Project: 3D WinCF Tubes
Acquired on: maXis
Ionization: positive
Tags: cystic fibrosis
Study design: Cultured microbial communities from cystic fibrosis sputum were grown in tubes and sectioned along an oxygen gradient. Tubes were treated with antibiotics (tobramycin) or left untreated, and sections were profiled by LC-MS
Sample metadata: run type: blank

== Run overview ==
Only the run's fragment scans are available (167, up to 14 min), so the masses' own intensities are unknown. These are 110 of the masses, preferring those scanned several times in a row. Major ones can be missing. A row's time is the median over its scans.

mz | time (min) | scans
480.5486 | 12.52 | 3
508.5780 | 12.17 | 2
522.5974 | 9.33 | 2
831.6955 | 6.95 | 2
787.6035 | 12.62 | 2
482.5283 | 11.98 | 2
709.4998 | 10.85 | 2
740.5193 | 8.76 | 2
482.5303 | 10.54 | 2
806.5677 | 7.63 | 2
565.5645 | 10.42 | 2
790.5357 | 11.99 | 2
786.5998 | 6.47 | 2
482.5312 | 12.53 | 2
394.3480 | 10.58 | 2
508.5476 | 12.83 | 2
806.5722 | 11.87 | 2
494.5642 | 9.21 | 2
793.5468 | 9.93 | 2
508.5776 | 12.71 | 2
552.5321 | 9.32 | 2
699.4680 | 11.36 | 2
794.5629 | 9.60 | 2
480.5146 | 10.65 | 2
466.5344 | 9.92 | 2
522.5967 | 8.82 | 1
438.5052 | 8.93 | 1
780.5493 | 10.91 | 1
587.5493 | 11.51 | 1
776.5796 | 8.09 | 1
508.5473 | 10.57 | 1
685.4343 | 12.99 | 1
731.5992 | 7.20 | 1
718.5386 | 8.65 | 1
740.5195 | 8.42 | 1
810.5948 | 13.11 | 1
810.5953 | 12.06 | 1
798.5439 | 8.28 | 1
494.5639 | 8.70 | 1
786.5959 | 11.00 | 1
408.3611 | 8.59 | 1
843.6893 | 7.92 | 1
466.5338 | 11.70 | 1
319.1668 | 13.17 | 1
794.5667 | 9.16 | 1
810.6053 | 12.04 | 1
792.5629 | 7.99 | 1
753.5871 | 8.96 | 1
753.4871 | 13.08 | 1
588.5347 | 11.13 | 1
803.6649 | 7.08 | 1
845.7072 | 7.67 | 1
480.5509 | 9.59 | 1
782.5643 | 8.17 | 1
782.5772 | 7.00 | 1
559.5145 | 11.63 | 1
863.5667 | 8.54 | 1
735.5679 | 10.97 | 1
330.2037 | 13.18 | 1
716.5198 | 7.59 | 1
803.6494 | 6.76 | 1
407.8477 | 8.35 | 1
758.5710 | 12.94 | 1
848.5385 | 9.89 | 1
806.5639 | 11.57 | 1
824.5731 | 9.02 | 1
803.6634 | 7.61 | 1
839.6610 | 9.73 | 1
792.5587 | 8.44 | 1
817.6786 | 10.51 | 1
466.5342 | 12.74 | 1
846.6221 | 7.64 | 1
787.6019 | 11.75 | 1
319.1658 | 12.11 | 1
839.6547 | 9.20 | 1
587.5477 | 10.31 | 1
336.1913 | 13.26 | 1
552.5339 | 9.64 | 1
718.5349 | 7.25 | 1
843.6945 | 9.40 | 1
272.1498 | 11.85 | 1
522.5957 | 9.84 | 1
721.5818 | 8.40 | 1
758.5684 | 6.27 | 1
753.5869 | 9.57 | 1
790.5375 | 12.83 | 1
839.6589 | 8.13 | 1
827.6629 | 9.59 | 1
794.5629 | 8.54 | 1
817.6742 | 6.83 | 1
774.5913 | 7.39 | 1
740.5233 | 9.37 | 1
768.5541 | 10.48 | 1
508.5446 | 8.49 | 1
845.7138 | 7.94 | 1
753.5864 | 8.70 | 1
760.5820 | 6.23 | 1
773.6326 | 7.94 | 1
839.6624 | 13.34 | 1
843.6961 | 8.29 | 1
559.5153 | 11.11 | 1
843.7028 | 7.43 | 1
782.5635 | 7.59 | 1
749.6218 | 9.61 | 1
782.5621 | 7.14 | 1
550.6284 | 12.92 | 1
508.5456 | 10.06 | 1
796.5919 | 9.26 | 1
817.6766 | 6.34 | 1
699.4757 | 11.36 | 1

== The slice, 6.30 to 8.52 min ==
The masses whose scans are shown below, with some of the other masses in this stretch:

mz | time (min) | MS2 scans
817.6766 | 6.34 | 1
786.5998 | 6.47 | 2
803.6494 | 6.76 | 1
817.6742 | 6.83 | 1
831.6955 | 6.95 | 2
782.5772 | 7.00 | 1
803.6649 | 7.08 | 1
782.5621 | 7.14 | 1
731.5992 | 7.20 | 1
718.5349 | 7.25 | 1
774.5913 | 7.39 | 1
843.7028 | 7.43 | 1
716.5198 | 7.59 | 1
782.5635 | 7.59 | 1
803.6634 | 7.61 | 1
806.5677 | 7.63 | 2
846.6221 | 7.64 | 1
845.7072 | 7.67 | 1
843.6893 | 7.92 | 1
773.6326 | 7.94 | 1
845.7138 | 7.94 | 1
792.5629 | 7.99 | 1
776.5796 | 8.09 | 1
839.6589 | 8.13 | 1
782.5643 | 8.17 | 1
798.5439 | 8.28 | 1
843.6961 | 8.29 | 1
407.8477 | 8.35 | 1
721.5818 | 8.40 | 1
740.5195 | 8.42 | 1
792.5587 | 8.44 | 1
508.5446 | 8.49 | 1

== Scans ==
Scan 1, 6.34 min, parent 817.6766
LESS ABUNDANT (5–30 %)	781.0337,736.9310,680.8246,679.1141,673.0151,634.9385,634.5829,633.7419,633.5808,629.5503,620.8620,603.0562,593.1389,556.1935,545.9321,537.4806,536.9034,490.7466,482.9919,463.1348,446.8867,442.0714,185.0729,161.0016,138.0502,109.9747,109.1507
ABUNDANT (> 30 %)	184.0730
Best ion formula, uncertain: C46H94N2O7P+. This scan alone may not settle the call. Much of the strong signal is not assigned to this ion.

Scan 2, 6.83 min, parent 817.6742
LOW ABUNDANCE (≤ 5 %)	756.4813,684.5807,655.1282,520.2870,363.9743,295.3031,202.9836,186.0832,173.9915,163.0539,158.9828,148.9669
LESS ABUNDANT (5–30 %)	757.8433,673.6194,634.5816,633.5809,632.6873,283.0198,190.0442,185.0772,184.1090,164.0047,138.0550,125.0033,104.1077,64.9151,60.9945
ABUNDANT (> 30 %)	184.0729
Best ion formula, uncertain: C46H94N2O7P+. (p = 0.57).
Annotated peaks: 184.1090 C6H19NO3P+; 163.0539 C13H7+; 158.9828 C5H4O4P+; 138.0550 C7H8NO2+; 104.1077 C5H14NO+

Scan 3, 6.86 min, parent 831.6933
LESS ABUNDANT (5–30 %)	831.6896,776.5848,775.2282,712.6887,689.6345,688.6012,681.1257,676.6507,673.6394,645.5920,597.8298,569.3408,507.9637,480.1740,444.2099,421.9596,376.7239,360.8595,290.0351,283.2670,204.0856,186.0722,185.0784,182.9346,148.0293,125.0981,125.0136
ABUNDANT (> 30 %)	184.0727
A weak lead: SM 42:0;O4, C47H97N2O8P, [M+H-H2O]+. (p = 0.57).
Annotated peaks: 831.6896 precursor; 645.5920 C39H82O4P+

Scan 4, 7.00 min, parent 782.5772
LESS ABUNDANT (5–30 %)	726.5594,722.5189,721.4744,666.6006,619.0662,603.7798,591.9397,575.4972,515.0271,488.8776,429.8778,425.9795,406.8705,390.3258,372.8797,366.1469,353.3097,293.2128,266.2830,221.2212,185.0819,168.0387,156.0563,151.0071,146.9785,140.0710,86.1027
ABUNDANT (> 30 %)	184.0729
Fragments with one fitting formula: 168.0387 C6H6N3O3+, 140.0710 C7H10NO2+. No formula scored well. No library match.

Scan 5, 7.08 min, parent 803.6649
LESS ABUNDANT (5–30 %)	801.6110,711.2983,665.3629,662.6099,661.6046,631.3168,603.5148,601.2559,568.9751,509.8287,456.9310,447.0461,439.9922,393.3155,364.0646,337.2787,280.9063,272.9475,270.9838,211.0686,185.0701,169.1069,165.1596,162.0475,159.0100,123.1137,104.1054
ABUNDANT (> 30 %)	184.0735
A weak lead: SM 40:1;O3, C45H91N2O7P, [M+H]+. (p = 0.57).
Annotated peaks: 393.3155 C28H41O+; 185.0701 C11H9N2O+; 104.1054 C5H14NO+

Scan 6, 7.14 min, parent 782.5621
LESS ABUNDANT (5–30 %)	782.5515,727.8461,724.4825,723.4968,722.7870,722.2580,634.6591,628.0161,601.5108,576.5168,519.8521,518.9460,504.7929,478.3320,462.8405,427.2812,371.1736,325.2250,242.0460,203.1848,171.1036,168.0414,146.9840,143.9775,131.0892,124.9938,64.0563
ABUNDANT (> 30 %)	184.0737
Probably PC 36:4, C44H80NO8P, as [M+H]+. This scan alone may not settle the call. (p = 0.79).
Annotated peaks: 724.4825 C40H71NO8P+; 723.4968 C41H72O8P+; 371.1736 C22H28O3P+; 242.0460 C13H8NO4+; 168.0414 C4H11NO4P+; 146.9840 C4H4O4P+

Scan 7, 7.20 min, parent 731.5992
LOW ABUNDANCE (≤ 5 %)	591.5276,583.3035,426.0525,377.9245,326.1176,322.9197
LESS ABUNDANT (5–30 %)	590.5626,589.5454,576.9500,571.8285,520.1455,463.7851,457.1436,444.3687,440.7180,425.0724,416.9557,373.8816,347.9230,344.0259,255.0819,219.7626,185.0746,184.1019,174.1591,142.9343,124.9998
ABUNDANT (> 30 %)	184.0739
Best ion formula, uncertain: C41H84N2O6P+. This scan alone may not settle the call. (p = 0.81).
Annotated peaks: 590.5626 C35H77NO3P+; 124.9998 C2H6O4P+

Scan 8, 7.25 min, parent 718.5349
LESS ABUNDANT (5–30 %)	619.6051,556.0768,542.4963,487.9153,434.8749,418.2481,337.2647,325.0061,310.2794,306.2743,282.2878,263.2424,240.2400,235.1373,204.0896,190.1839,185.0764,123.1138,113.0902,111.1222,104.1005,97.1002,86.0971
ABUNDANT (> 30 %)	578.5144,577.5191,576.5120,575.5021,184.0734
Best ion formula, uncertain: C39H77NO8P+. (p = 0.74). Class: Glycerophospholipids.
Annotated peaks: 578.5144 C36H68NO4+; 577.5191 C37H69O4+; 576.5120 C33H71NO4P+; 575.5021 C37H67O4+; 97.1002 C7H13+; 86.0971 C5H12N+

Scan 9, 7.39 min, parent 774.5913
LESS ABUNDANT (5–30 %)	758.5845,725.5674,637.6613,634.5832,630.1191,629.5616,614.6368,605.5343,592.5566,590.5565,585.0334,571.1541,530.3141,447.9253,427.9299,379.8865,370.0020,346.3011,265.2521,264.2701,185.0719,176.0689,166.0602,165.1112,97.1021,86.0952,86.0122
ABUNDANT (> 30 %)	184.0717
Fragments with one fitting formula: 97.1021 C7H13+, 86.0952 C5H12N+. No formula scored well. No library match.

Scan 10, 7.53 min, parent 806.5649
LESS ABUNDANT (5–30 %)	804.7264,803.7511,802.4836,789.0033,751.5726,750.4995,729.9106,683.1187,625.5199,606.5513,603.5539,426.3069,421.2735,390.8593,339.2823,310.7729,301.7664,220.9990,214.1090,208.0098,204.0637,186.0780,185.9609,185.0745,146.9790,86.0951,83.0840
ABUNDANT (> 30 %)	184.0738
A weak lead: PC 38:6, C46H80NO8P, [M+H]+. (p = 0.57).
Annotated peaks: 750.4995 C42H73NO8P+; 220.9990 C10H6O4P+; 86.0951 C5H12N+; 83.0840 C6H11+

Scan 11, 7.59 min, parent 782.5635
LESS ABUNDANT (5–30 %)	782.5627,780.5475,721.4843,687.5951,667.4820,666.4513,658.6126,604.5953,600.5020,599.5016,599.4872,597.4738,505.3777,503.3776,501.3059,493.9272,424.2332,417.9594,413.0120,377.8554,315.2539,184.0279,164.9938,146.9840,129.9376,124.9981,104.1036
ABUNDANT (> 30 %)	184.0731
Likely formula C44H80NO8P ([M+H]+, ion C44H81NO8P+). (p = 0.89). Class: Glycerophospholipids.
Annotated peaks: 782.5627 precursor; 687.5951 C44H79O5+; 667.4820 C42H68O4P+; 666.4513 C37H65NO7P+; 658.6126 C43H80NO3+; 599.5016 C39H67O4+; 505.3777 C31H54O3P+; 315.2539 C18H35O4+; 164.9938 C4H6O5P+; 146.9840 C4H4O4P+; 124.9981 C2H6O4P+

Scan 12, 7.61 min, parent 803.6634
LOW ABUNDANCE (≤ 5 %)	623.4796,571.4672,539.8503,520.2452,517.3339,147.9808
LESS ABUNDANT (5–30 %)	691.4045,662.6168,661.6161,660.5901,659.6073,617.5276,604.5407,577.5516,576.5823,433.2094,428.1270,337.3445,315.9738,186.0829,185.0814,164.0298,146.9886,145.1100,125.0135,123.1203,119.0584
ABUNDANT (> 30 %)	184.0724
Best ion formula, uncertain: C45H92N2O7P+. (p = 0.57).
Annotated peaks: 662.6168 C39H85NO4P+; 660.5901 C42H78NO4+; 604.5407 C35H75NO4P+; 337.3445 C23H45O+; 185.0814 C9H13O4+

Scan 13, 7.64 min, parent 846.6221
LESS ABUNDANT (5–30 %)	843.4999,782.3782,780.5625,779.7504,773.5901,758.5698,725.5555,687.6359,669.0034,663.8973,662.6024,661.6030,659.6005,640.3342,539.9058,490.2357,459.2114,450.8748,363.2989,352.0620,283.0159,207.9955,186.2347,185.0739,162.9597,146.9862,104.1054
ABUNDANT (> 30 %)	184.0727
Best ion formula, uncertain: C46H89NO10P+. (p = 0.78).
Annotated peaks: 659.6005 C43H79O4+; 363.2989 C20H44O3P+; 104.1054 C5H14NO+

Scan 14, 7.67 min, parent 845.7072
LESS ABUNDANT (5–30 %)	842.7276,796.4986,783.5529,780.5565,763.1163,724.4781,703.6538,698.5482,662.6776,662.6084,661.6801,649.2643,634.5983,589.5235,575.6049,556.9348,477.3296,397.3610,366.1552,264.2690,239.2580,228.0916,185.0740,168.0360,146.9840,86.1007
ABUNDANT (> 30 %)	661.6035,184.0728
Likely formula C48H94NO7P ([M+NH4]+, ion C48H98N2O7P+). (p = 0.74).
Annotated peaks: 662.6776 C44H88NO2+; 662.6084 C42H80NO4+; 477.3296 C25H50O6P+; 264.2690 C18H34N+; 146.9840 C4H4O4P+

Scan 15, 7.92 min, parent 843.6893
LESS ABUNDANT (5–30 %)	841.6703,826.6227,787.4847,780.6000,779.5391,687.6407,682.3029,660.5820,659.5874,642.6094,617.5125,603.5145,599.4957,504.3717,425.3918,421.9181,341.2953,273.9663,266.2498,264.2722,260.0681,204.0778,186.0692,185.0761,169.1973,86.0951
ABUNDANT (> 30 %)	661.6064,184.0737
A weak lead: PC O-40:3, C48H92NO7P, [M+NH4]+. This scan alone may not settle the call. (p = 0.69).
Annotated peaks: 204.0778 C8H15NO3P+; 86.0951 C5H12N+

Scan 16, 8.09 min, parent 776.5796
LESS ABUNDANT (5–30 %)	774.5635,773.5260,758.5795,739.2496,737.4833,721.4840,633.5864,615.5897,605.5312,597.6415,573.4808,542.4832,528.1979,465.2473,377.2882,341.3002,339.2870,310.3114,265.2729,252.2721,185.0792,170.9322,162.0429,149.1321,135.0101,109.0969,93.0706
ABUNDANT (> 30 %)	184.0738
Probably PC 34:1;O, C42H82NO9P, as [M+H]+. (p = 0.74).
Annotated peaks: 615.5897 C38H79O5+; 377.2882 C20H41O6+; 339.2870 C21H39O3+; 310.3114 C20H40NO+; 149.1321 C11H17+; 93.0706 C7H9+

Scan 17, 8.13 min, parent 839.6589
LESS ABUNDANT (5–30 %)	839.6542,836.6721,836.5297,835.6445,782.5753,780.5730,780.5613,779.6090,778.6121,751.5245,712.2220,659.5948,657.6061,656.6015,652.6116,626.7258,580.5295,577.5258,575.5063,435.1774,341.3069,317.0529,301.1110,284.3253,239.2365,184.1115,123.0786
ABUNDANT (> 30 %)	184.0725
A weak lead: PC O-40:5, C48H88NO7P, [M+NH4]+. This scan alone may not settle the call. (p = 0.62).
Annotated peaks: 839.6542 precursor; 779.6090 C45H84N2O6P+; 778.6121 C46H85NO6P+; 580.5295 C36H70NO4+; 239.2365 C16H31O+; 184.1115 C13H14N+

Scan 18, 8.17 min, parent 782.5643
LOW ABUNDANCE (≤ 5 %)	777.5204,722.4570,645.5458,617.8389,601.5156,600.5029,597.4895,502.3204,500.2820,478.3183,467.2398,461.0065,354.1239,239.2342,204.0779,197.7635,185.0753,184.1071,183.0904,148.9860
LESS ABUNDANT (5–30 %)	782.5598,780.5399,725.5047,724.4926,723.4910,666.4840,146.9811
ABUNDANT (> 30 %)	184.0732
Best ion formula, uncertain: C42H82NNaO8P+. (p = 0.66). Class: Glycerophospholipids.
Annotated peaks: 782.5598 precursor; 725.5047 C39H75NaO8P+; 724.4926 C38H72NNaO8P+; 723.4910 C39H73NaO8P+; 600.5029 C33H72NNaO4P+; 146.9811 C2H5NaO4P+

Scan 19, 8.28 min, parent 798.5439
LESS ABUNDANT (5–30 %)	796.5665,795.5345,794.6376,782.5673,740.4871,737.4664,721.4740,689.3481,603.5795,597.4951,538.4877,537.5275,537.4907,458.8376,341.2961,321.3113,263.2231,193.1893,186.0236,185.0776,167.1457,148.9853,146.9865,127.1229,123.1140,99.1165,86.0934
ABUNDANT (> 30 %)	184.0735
Fragments with one fitting formula: 127.1229 C7H15N2+, 99.1165 C7H15+. No formula scored well. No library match.

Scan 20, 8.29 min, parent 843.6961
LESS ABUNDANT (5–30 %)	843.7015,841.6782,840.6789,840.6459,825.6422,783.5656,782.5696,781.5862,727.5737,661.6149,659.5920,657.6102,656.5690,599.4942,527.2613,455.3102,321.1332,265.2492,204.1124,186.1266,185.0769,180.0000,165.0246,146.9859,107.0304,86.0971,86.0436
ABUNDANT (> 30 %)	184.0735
Probably PC O-40:3, C48H92NO7P, as [M+NH4]+. (p = 0.74).
Annotated peaks: 843.7015 precursor; 727.5737 C41H80N2O6P+; 656.5690 C39H79NO4P+; 186.1266 C13H16N+; 86.0971 C5H12N+

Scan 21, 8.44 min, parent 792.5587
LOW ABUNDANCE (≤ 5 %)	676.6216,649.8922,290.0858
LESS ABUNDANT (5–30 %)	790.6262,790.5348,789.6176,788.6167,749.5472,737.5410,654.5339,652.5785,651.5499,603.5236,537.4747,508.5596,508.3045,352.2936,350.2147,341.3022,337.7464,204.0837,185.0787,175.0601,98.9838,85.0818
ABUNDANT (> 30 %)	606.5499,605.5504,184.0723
Likely formula C45H78NO8P ([M+H]+, ion C45H79NO8P+). This scan alone may not settle the call. (p = 0.71).
Annotated peaks: 749.5472 C44H78O7P+; 737.5410 C43H78O7P+; 605.5504 C39H73O4+; 508.3045 C24H47NO8P+; 352.2936 C18H43NO3P+; 341.3022 C21H41O3+; 185.0787 C9H13O4+; 175.0601 C7H11O5+; 98.9838 H4O4P+

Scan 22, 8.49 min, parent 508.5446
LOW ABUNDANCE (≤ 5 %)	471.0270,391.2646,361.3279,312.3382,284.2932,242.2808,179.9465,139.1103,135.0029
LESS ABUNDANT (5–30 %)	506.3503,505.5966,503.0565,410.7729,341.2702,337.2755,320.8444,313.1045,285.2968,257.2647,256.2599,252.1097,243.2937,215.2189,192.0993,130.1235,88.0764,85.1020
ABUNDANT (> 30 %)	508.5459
Best ion formula, uncertain: C34H70NO+.

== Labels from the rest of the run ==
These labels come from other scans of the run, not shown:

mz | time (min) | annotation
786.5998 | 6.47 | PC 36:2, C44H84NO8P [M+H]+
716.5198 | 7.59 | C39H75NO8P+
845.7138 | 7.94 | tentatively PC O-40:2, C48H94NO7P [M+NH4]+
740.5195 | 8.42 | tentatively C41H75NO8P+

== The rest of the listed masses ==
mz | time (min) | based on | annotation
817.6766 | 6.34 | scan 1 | tentatively C46H94N2O7P+ (the spectrum may be mixed)
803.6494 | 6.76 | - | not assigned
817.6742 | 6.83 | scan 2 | tentatively C46H94N2O7P+
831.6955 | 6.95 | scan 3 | tentatively SM 42:0;O4, C47H97N2O8P [M+H-H2O]+
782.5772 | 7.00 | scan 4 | not assigned
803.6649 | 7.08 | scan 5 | tentatively SM 40:1;O3, C45H91N2O7P [M+H]+
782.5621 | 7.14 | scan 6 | likely PC 36:4, C44H80NO8P [M+H]+
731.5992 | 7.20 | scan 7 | tentatively C41H84N2O6P+
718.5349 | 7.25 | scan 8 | tentatively C39H77NO8P+
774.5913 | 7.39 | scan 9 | not assigned
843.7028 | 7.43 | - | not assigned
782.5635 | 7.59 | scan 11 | probably C44H80NO8P [M+H]+
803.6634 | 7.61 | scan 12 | tentatively C45H92N2O7P+
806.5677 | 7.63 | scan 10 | tentatively PC 38:6, C46H80NO8P [M+H]+
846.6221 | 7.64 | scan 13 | tentatively C46H89NO10P+
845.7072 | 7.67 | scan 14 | probably C48H94NO7P [M+NH4]+
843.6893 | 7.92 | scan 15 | tentatively PC O-40:3, C48H92NO7P [M+NH4]+
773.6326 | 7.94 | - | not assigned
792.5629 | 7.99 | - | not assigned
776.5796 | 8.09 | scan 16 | likely PC 34:1;O, C42H82NO9P [M+H]+
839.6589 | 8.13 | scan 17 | tentatively PC O-40:5, C48H88NO7P [M+NH4]+
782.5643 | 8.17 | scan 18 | tentatively C42H82NNaO8P+
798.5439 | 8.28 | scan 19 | not assigned
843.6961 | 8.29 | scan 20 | likely PC O-40:3, C48H92NO7P [M+NH4]+
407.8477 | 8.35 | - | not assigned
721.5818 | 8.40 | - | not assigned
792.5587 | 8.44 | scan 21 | probably C45H78NO8P [M+H]+
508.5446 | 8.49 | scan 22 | tentatively C34H70NO+